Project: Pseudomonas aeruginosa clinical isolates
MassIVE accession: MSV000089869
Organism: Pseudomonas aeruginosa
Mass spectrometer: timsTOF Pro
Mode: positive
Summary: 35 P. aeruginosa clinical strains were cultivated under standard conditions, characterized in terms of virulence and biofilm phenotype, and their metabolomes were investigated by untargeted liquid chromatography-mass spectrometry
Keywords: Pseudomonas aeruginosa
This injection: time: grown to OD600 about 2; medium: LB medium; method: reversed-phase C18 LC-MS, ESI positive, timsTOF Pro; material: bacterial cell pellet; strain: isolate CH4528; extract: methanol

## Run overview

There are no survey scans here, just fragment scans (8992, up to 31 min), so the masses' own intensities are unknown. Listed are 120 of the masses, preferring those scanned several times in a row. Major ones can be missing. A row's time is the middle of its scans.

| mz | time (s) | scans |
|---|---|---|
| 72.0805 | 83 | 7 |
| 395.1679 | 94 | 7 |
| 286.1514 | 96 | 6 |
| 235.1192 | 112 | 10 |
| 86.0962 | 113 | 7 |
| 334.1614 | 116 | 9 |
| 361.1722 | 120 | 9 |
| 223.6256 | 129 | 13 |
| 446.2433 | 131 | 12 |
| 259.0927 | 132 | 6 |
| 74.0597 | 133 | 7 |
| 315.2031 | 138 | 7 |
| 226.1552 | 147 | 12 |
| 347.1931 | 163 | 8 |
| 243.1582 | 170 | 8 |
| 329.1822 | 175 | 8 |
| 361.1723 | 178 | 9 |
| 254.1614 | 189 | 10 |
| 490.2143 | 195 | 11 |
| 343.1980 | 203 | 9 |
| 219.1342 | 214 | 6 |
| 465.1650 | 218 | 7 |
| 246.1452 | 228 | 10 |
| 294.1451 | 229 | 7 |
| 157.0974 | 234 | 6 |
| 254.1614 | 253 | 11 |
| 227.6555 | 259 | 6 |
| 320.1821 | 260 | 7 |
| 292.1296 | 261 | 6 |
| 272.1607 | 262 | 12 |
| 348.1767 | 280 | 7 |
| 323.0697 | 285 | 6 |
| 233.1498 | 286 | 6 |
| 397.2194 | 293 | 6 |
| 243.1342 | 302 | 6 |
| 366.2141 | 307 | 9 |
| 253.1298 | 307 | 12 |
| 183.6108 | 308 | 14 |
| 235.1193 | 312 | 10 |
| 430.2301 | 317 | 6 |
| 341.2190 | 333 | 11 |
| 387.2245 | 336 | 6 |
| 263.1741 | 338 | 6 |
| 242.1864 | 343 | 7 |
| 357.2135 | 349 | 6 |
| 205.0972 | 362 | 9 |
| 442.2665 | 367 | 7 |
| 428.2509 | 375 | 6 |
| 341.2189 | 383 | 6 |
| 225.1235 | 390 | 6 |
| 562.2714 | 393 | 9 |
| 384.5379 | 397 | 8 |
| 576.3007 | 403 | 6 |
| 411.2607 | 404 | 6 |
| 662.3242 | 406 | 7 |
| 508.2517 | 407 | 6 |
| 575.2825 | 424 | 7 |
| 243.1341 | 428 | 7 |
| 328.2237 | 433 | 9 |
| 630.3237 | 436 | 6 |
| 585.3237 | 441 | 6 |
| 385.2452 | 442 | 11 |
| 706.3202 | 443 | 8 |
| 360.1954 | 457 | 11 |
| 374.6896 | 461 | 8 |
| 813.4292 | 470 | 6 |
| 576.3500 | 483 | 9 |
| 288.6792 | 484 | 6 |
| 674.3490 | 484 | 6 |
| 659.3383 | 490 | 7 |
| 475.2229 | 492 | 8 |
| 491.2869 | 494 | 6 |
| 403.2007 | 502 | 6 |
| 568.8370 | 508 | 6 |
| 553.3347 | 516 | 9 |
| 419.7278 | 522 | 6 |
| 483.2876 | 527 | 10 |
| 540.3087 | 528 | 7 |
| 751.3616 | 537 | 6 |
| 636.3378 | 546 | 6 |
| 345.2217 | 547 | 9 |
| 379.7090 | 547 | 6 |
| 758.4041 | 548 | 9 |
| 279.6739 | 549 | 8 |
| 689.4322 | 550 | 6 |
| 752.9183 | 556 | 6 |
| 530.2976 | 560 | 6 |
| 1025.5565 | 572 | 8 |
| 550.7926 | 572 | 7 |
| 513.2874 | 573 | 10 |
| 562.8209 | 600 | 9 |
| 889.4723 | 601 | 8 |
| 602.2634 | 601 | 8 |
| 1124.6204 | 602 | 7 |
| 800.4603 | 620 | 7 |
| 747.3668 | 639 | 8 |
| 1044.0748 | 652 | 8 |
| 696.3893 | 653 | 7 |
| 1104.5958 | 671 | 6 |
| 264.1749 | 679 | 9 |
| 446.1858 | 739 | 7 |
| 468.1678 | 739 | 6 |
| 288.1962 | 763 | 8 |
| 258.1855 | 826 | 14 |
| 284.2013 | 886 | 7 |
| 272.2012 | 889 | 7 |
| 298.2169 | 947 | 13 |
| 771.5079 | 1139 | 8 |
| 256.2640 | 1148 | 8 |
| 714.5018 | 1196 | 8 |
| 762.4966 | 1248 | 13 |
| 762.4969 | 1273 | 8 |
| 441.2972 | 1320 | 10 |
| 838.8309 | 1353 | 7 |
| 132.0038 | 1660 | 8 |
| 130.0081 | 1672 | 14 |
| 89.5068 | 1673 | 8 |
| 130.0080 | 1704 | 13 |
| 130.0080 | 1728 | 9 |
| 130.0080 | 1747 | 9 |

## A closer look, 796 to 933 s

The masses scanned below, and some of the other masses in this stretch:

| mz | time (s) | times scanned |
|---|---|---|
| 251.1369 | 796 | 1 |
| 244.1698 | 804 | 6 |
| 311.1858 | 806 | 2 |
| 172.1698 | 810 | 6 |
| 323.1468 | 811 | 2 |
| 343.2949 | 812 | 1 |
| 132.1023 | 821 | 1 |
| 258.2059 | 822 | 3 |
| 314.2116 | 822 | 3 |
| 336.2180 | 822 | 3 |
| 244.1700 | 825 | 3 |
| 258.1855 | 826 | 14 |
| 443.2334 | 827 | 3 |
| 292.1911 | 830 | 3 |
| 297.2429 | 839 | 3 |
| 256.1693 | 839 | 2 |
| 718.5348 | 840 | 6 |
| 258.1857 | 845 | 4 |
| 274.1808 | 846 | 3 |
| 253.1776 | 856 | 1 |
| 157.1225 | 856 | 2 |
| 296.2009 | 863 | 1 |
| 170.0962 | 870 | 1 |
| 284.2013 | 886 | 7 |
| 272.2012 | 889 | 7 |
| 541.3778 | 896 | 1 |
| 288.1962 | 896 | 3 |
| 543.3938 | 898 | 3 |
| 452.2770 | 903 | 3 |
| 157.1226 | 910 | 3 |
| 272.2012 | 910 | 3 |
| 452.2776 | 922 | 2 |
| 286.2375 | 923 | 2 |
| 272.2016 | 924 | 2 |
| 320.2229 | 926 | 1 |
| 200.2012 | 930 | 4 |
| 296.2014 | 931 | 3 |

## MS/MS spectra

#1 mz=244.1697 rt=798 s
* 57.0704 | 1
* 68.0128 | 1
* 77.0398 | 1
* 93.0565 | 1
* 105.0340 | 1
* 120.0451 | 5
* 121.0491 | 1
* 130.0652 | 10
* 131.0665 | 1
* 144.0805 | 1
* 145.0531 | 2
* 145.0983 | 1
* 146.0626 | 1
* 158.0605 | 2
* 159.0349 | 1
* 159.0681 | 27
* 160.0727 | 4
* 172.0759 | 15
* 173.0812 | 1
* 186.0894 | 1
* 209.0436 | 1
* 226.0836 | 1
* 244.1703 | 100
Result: HHQ, CCCCCCCc1cc(=O)c2ccccc2[nH]1; C16H21NO, [M+H]+. No standard was run. Confidence 0.95. Class: Quinolines and derivatives.
Peak assignments: m/z 105.0340 C7H5O+; m/z 120.0451 C7H6NO+; m/z 130.0652 C9H8N+; m/z 158.0605 C10H8NO+ (piece *Cc1cc(=O)c2ccccc2[nH]1); m/z 159.0681 C10H9NO+•; m/z 172.0759 C11H10NO+ (piece *CCc1cc(=O)c2ccccc2[nH]1); m/z 244.1703 C16H22NO+ precursor
Candidates for C16H21NO [M+H]+, with the chance of each: HHQ, CCCCCCCc1cc(=O)c2ccccc2[nH]1 95%; not listed 5%

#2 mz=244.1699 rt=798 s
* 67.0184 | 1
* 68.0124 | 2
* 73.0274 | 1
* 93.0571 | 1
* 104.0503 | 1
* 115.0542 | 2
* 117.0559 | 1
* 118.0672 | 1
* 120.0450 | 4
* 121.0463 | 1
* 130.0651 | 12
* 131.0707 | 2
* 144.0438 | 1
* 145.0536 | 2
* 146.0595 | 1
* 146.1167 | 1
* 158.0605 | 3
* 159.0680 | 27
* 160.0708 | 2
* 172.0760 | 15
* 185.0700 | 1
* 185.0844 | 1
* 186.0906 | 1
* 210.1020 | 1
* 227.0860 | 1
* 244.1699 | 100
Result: HHQ, CCCCCCCc1cc(=O)c2ccccc2[nH]1; C16H21NO, [M+H]+. No standard was run. Confidence 0.94.
Peak assignments: m/z 68.0124 C3H2NO+; m/z 104.0503 C7H6N+; m/z 115.0542 C9H7+; m/z 120.0450 C7H6NO+; m/z 130.0651 C9H8N+; m/z 158.0605 C10H8NO+ (piece *Cc1cc(=O)c2ccccc2[nH]1); m/z 159.0680 C10H9NO+•; m/z 172.0760 C11H10NO+ (piece *CCc1cc(=O)c2ccccc2[nH]1); m/z 244.1699 C16H22NO+ precursor
Candidates for C16H21NO [M+H]+, with the chance of each: HHQ, CCCCCCCc1cc(=O)c2ccccc2[nH]1 94%; not listed 6%

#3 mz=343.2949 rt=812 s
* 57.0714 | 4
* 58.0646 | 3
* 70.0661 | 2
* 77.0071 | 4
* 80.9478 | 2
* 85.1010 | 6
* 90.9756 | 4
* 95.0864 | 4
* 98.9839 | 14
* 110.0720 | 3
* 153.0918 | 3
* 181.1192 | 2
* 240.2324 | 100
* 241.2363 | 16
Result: The ion is C19H39N2O3+. Confidence 1.00.
Peak assignments: m/z 85.1010 C6H13+; m/z 240.2324 C15H30NO+

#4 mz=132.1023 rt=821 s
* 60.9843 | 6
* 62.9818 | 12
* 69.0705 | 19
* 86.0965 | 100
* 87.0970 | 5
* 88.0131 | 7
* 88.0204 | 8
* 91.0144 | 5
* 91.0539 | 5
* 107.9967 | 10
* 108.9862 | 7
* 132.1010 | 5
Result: Likely formula C6H13NO2 ([M+H]+, ion C6H14NO2+). Confidence 0.97. Class: Carboxylic acids and derivatives.
Peak assignments: m/z 69.0705 C5H9+ loss of CH5NO2; m/z 86.0965 C5H12N+ loss of CH2O2; m/z 132.1010 C6H14NO2+ precursor
Candidates for C6H13NO2 [M+H]+, with the chance of each: Leucine, CC(C)CC(N)C(=O)O 35%; Isoleucine, CCC(C)C(N)C(=O)O 8%; Norleucine, CCCCC(N)C(=O)O 5%; not listed 52%

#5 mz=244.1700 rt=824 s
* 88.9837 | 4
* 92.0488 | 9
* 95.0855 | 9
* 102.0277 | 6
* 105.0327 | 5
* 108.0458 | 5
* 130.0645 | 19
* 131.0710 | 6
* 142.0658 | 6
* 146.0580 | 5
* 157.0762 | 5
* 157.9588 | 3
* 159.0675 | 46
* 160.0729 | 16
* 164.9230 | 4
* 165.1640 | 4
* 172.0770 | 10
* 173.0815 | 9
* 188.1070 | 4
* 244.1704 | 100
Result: Likely formula C16H21NO ([M+H]+, ion C16H22NO+). Confidence 0.94.
Peak assignments: m/z 92.0488 C6H6N+; m/z 95.0855 C7H11+; m/z 105.0327 C7H5O+; m/z 130.0645 C9H8N+; m/z 142.0658 C10H8N+; m/z 159.0675 C10H9NO+•; m/z 188.1070 C12H14NO+ loss of C4H8; m/z 244.1704 C16H22NO+ precursor
Candidates for C16H21NO [M+H]+, with the chance of each: HHQ, CCCCCCCc1cc(=O)c2ccccc2[nH]1 11%; 2-(5-methylhexyl)-1H-quinolin-4-one, CC(C)CCCCc1cc(=O)c2ccccc2[nH]1 5%; not listed 84%

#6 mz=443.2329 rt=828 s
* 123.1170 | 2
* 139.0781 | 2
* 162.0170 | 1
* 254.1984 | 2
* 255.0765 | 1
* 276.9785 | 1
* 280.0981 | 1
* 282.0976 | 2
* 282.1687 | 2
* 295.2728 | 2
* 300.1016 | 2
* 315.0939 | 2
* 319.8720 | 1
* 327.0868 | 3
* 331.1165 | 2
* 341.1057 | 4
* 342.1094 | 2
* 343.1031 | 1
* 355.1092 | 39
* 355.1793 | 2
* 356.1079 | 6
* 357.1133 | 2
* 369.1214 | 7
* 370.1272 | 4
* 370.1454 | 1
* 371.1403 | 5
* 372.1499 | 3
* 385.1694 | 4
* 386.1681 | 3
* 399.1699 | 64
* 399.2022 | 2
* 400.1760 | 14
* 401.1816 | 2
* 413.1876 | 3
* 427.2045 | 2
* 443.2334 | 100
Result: The ion is C28H31N2O3+. Confidence 1.00.
Peak assignments: m/z 371.1403 C23H19N2O3+ loss of C5H12; m/z 399.1699 C25H23N2O3+ loss of C3H8; m/z 413.1876 C26H25N2O3+ loss of C2H6; m/z 443.2334 C28H31N2O3+ precursor

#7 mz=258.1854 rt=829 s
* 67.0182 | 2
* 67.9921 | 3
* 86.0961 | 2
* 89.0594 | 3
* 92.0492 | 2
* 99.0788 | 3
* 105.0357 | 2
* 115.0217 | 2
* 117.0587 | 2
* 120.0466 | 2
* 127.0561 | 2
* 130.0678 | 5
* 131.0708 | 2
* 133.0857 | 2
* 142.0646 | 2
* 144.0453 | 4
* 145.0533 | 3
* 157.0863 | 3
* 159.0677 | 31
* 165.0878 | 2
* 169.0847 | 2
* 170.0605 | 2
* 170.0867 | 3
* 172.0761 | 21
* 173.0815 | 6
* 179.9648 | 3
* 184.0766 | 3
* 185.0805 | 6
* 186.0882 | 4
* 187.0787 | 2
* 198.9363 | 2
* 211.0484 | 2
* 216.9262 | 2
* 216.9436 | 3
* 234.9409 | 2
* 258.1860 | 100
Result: Likely formula C17H23NO ([M+H]+, ion C17H24NO+). Confidence 0.90.
Peak assignments: m/z 67.0182 C4H3O+; m/z 86.0961 C5H12N+; m/z 92.0492 C6H6N+; m/z 142.0646 C10H8N+; m/z 144.0453 C9H6NO+; m/z 159.0677 C10H9NO+•; m/z 172.0761 C11H10NO+ loss of C6H14; m/z 258.1860 C17H24NO+ precursor

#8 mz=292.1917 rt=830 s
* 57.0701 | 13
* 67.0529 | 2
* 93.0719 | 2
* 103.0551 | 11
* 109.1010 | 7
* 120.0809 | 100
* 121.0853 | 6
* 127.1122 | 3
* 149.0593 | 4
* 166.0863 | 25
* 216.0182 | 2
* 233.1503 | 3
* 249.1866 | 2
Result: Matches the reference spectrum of Phe-C8:0. Formula C17H25NO3, ion [M+H]+, structure c1ccccc1CC(NC(=O)CCCCCCC)C(=O)O.
Peak assignments: m/z 57.0701 C4H9+ (piece *CCCC); m/z 103.0551 C8H7+; m/z 109.1010 C8H13+; m/z 120.0809 C8H10N+ phenylalanine immonium; m/z 127.1122 C8H15O+ (piece *C(=O)CCCCCCC); m/z 149.0593 C9H9O2+ (piece *C(Cc1ccccc1)C(=O)O); m/z 166.0863 C9H12NO2+ (piece *NC(Cc1ccccc1)C(=O)O)

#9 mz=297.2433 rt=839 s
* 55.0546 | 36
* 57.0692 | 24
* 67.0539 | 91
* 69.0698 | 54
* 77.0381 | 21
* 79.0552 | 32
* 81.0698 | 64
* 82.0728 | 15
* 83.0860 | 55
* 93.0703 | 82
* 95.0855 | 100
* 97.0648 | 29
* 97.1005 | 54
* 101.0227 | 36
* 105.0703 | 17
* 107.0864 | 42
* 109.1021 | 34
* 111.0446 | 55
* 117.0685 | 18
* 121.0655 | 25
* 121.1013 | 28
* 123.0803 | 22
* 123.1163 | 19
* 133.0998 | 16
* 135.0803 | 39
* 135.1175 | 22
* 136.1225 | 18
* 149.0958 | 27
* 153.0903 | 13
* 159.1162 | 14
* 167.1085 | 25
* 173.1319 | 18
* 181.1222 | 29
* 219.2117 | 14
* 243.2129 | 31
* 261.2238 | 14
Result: Likely formula C18H32O3 ([M+H]+, ion C18H33O3+). Confidence 0.72.
Peak assignments: m/z 55.0546 C4H7+; m/z 57.0692 C4H9+; m/z 67.0539 C5H7+; m/z 69.0698 C5H9+; m/z 77.0381 C6H5+; m/z 79.0552 C6H7+; m/z 81.0698 C6H9+; m/z 83.0860 C6H11+; m/z 93.0703 C7H9+; m/z 95.0855 C7H11+; m/z 97.0648 C6H9O+; m/z 97.1005 C7H13+; m/z 101.0227 C4H5O3+; m/z 105.0703 C8H9+; m/z 107.0864 C8H11+; m/z 109.1021 C8H13+; m/z 111.0446 C6H7O2+; m/z 121.0655 C8H9O+; m/z 121.1013 C9H13+; m/z 123.0803 C8H11O+; m/z 123.1163 C9H15+; m/z 135.0803 C9H11O+; m/z 135.1175 C10H15+; m/z 149.0958 C10H13O+; m/z 153.0903 C9H13O2+; m/z 159.1162 C12H15+; m/z 181.1222 C11H17O2+; m/z 219.2117 C16H27+ loss of C2H6O3

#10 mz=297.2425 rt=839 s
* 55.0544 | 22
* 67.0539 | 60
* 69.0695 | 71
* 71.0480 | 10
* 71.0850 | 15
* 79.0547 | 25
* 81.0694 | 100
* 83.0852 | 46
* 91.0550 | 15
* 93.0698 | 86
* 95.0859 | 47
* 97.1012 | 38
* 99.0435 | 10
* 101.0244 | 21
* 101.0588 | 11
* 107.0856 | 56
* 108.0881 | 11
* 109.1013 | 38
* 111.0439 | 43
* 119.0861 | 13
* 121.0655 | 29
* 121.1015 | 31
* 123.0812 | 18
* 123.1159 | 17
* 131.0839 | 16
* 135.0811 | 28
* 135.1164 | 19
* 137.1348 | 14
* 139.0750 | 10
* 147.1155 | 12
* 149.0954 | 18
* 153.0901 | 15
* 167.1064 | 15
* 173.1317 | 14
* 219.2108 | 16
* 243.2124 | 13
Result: The ion is C18H33O3+. Confidence 1.00.
Peak assignments: m/z 55.0544 C4H7+; m/z 67.0539 C5H7+; m/z 69.0695 C5H9+; m/z 71.0850 C5H11+; m/z 79.0547 C6H7+; m/z 81.0694 C6H9+; m/z 83.0852 C6H11+; m/z 91.0550 C7H7+; m/z 93.0698 C7H9+; m/z 95.0859 C7H11+; m/z 97.1012 C7H13+; m/z 99.0435 C5H7O2+; m/z 101.0244 C4H5O3+; m/z 101.0588 C5H9O2+; m/z 107.0856 C8H11+; m/z 109.1013 C8H13+; m/z 111.0439 C6H7O2+; m/z 119.0861 C9H11+; m/z 121.0655 C8H9O+; m/z 121.1015 C9H13+; m/z 123.0812 C8H11O+; m/z 135.0811 C9H11O+; m/z 135.1164 C10H15+; m/z 139.0750 C8H11O2+; m/z 149.0954 C10H13O+; m/z 167.1064 C10H15O2+; m/z 219.2108 C16H27+ loss of C2H6O3

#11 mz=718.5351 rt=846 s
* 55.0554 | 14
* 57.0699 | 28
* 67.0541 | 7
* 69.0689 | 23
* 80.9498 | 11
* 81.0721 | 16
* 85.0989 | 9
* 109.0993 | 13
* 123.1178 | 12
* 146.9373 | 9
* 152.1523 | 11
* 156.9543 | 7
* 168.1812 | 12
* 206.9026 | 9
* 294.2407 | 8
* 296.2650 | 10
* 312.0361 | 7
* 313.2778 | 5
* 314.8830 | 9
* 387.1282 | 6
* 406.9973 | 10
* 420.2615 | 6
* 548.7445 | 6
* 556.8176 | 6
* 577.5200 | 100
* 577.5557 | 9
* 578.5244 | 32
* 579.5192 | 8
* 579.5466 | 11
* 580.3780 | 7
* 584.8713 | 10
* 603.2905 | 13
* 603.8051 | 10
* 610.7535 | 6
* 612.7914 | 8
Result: Level 3: PE 34:1 | C39H76NO8P | [M+H]+.
Peak assignments: m/z 57.0699 C4H9+; m/z 67.0541 C5H7+; m/z 123.1178 C9H15+; m/z 156.9543 CH2O7P+; m/z 577.5200 C37H69O4+; m/z 577.5557 C38H73O3+

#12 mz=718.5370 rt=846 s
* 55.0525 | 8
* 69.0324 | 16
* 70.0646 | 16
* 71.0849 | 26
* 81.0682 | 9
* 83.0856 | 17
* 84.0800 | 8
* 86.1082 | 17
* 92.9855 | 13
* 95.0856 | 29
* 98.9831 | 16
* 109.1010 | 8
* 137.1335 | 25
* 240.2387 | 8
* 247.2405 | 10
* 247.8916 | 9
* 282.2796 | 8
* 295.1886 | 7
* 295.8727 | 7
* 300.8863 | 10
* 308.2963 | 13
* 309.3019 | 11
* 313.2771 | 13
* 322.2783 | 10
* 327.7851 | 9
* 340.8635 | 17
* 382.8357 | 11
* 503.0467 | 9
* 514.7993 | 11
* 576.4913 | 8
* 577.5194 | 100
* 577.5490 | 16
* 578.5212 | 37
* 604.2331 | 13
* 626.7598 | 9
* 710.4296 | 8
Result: Fragments are those of a phosphatidylethanolamine. Mass fits PE 34:1, C39H76NO8P, as [M+H]+.
Peak assignments: m/z 70.0646 C4H8N+; m/z 71.0849 C5H11+; m/z 83.0856 C6H11+; m/z 84.0800 C5H10N+; m/z 95.0856 C7H11+; m/z 109.1010 C8H13+; m/z 137.1335 C10H17+; m/z 282.2796 C18H36NO+; m/z 308.2963 C20H38NO+; m/z 313.2771 C22H35N+•; m/z 577.5194 C37H69O4+

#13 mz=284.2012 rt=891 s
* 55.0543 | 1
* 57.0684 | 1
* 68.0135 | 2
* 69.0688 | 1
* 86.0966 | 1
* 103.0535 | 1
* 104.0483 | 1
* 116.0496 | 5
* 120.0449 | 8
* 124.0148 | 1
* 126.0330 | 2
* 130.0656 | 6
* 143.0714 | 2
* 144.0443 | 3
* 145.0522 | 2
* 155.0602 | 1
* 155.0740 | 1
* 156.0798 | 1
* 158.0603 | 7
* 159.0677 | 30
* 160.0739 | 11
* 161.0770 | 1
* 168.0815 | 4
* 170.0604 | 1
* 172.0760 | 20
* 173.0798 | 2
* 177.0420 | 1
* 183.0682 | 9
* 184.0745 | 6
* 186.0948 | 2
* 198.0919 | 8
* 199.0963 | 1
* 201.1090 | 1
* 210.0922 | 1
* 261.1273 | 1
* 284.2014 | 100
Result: Likely formula C19H25NO ([M+H]+, ion C19H26NO+). Confidence 0.95.
Peak assignments: m/z 55.0543 C4H7+; m/z 68.0135 C3H2NO+; m/z 86.0966 C5H12N+; m/z 103.0535 C8H7+; m/z 116.0496 C8H6N+; m/z 120.0449 C7H6NO+; m/z 130.0656 C9H8N+; m/z 144.0443 C9H6NO+; m/z 158.0603 C10H8NO+; m/z 159.0677 C10H9NO+•; m/z 168.0815 C12H10N+; m/z 170.0604 C11H8NO+; m/z 172.0760 C11H10NO+; m/z 198.0919 C13H12NO+ loss of C6H14; m/z 284.2014 C19H26NO+ precursor

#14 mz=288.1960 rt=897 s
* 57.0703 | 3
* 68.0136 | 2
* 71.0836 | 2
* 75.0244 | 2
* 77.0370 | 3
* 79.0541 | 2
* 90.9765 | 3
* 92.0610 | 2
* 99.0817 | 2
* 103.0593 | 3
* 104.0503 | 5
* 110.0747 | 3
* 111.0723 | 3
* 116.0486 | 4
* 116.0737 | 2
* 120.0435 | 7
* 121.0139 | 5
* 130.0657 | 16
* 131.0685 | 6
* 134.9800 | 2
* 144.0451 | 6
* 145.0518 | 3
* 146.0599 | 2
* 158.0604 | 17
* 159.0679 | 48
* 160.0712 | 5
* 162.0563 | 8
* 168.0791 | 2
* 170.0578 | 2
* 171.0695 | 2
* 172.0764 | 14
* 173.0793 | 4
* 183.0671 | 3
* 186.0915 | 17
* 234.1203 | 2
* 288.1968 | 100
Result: The ion is C18H26NO2+. Confidence 1.00.
Peak assignments: m/z 57.0703 C4H9+; m/z 79.0541 C6H7+; m/z 104.0503 C7H6N+; m/z 130.0657 C9H8N+; m/z 144.0451 C9H6NO+; m/z 146.0599 C9H8NO+; m/z 158.0604 C10H8NO+; m/z 159.0679 C10H9NO+•; m/z 172.0764 C11H10NO+; m/z 186.0915 C12H12NO+; m/z 288.1968 C18H26NO2+ precursor

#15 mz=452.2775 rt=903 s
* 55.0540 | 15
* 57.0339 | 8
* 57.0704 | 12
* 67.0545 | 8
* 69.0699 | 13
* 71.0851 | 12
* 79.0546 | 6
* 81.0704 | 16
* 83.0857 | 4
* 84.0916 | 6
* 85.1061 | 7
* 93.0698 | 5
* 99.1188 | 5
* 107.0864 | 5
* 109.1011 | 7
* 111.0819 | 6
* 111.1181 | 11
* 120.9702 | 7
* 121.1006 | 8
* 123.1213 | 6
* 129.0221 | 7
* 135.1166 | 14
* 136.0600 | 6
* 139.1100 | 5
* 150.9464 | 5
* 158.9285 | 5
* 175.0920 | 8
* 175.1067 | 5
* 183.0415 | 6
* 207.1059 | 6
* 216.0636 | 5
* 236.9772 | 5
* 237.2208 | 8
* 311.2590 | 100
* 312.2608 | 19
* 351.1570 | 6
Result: LPE 16:1, C21H42NO7P, [M+H]+; lysophosphatidylethanolamine by its class-specific fragments. Double-bond position and branching are not determined.
Peak assignments: m/z 55.0540 C4H7+; m/z 57.0339 C3H5O+; m/z 57.0704 C4H9+; m/z 67.0545 C5H7+; m/z 69.0699 C5H9+; m/z 71.0851 C5H11+; m/z 79.0546 C6H7+; m/z 81.0704 C6H9+; m/z 83.0857 C6H11+; m/z 93.0698 C7H9+; m/z 107.0864 C8H11+; m/z 109.1011 C8H13+; m/z 121.1006 C9H13+; m/z 135.1166 C10H15+; m/z 136.0600 C4H10NO4+; m/z 183.0415 C5H12O5P+; m/z 216.0636 C5H15NO6P+; m/z 237.2208 C16H29O+; m/z 311.2590 C19H35O3+; m/z 351.1570 C15H28O7P+

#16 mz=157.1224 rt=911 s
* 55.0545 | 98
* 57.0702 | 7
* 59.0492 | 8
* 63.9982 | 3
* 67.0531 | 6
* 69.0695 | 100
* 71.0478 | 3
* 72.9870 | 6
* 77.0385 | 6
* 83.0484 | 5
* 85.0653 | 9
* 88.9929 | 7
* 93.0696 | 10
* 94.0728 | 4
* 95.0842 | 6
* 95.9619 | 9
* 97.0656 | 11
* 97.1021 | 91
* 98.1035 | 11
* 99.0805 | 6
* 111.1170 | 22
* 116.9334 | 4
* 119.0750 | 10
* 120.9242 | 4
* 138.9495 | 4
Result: The ion is C9H17O2+. Confidence 0.92.
Peak assignments: m/z 55.0545 C4H7+; m/z 57.0702 C4H9+; m/z 59.0492 C3H7O+ loss of C6H10O; m/z 69.0695 C5H9+ loss of C4H8O2; m/z 77.0385 C6H5+; m/z 83.0484 C5H7O+ loss of C4H10O; m/z 85.0653 C5H9O+ loss of C4H8O; m/z 93.0696 C7H9+; m/z 97.0656 C6H9O+ loss of C3H8O; m/z 97.1021 C7H13+ loss of C2H4O2; m/z 99.0805 C6H11O+ loss of C3H6O; m/z 111.1170 C8H15+ loss of CH2O2

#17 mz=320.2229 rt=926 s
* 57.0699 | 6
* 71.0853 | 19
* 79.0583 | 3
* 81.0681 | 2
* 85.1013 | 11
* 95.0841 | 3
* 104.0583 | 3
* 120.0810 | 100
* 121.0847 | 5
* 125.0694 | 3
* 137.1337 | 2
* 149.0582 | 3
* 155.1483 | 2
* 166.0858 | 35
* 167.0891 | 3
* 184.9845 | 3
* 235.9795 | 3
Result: [M+H]+, C19H29NO3, CCCCCCCCCC(=O)NC(Cc1ccccc1)C(=O)O, Phe-C10:0 [level 2].
Peak assignments: m/z 57.0699 C4H9+ (piece *CCCC); m/z 71.0853 C5H11+ (piece *CCCCC); m/z 85.1013 C6H13+; m/z 120.0810 C8H10N+ phenylalanine immonium; m/z 166.0858 C9H12NO2+ (piece *NC(Cc1ccccc1)C(=O)O)

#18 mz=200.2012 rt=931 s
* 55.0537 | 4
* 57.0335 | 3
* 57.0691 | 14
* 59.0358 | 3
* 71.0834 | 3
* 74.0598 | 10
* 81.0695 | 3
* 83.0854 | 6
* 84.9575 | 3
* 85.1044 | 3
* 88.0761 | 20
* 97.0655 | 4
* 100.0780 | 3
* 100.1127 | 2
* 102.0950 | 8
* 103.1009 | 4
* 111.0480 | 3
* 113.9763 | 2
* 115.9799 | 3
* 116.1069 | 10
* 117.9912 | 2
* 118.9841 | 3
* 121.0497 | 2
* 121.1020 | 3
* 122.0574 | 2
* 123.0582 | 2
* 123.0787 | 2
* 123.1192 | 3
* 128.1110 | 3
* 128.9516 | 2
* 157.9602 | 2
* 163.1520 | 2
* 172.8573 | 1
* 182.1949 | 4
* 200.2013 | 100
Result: Likely formula C12H25NO ([M+H]+, ion C12H26NO+). Confidence 0.92.
Peak assignments: m/z 55.0537 C4H7+; m/z 57.0335 C3H5O+; m/z 57.0691 C4H9+; m/z 74.0598 C3H8NO+; m/z 81.0695 C6H9+; m/z 83.0854 C6H11+; m/z 88.0761 C4H10NO+; m/z 97.0655 C6H9O+; m/z 100.1127 C6H14N+; m/z 116.1069 C6H14NO+ loss of C6H12; m/z 200.2013 C12H26NO+ precursor
Candidates for C12H25NO [M+H]+, with the chance of each: Dodecanamide, CCCCCCCCCCCC(N)=O 47%; not listed 53%

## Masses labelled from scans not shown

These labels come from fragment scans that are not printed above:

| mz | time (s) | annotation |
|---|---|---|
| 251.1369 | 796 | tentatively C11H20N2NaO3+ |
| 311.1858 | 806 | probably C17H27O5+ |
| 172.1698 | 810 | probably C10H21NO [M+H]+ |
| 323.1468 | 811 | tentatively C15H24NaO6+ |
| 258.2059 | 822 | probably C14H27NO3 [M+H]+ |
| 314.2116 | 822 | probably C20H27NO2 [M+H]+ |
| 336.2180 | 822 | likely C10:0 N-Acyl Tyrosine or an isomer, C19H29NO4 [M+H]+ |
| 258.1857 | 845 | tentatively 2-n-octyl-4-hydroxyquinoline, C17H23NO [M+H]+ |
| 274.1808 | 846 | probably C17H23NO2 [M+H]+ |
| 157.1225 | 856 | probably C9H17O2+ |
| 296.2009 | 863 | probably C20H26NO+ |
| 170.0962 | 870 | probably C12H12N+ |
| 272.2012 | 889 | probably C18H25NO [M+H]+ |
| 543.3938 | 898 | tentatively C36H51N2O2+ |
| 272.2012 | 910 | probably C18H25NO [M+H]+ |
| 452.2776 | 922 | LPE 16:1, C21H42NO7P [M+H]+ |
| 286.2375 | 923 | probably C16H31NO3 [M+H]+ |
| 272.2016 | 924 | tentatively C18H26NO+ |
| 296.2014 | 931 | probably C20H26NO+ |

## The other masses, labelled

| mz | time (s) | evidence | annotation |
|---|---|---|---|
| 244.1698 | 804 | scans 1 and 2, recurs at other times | HHQ, C16H21NO [M+H]+ (perhaps background, or a peak's tail) |
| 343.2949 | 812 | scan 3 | C19H39N2O3+ |
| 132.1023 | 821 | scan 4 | probably C6H13NO2 [M+H]+ |
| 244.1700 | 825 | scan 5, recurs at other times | probably C16H21NO [M+H]+ (perhaps background, or a peak's tail) |
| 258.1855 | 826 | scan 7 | probably C17H23NO [M+H]+ |
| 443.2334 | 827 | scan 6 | C28H31N2O3+ |
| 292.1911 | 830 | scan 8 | putatively Phe-C8:0, C17H25NO3 [M+H]+ |
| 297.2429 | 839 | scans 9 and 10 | probably C18H32O3 [M+H]+ |
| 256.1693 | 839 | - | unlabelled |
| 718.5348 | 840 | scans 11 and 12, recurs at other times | PE 34:1, C39H76NO8P [M+H]+ (perhaps background, or a peak's tail) |
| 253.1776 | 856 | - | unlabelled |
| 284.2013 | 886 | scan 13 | probably C19H25NO [M+H]+ |
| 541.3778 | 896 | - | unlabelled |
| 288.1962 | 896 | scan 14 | C18H26NO2+ |
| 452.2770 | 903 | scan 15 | LPE 16:1, C21H42NO7P [M+H]+ |
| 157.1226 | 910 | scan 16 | C9H17O2+ |
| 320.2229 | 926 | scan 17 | putatively Phe-C10:0, C19H29NO3 [M+H]+ |
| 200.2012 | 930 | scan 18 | probably C12H25NO [M+H]+ |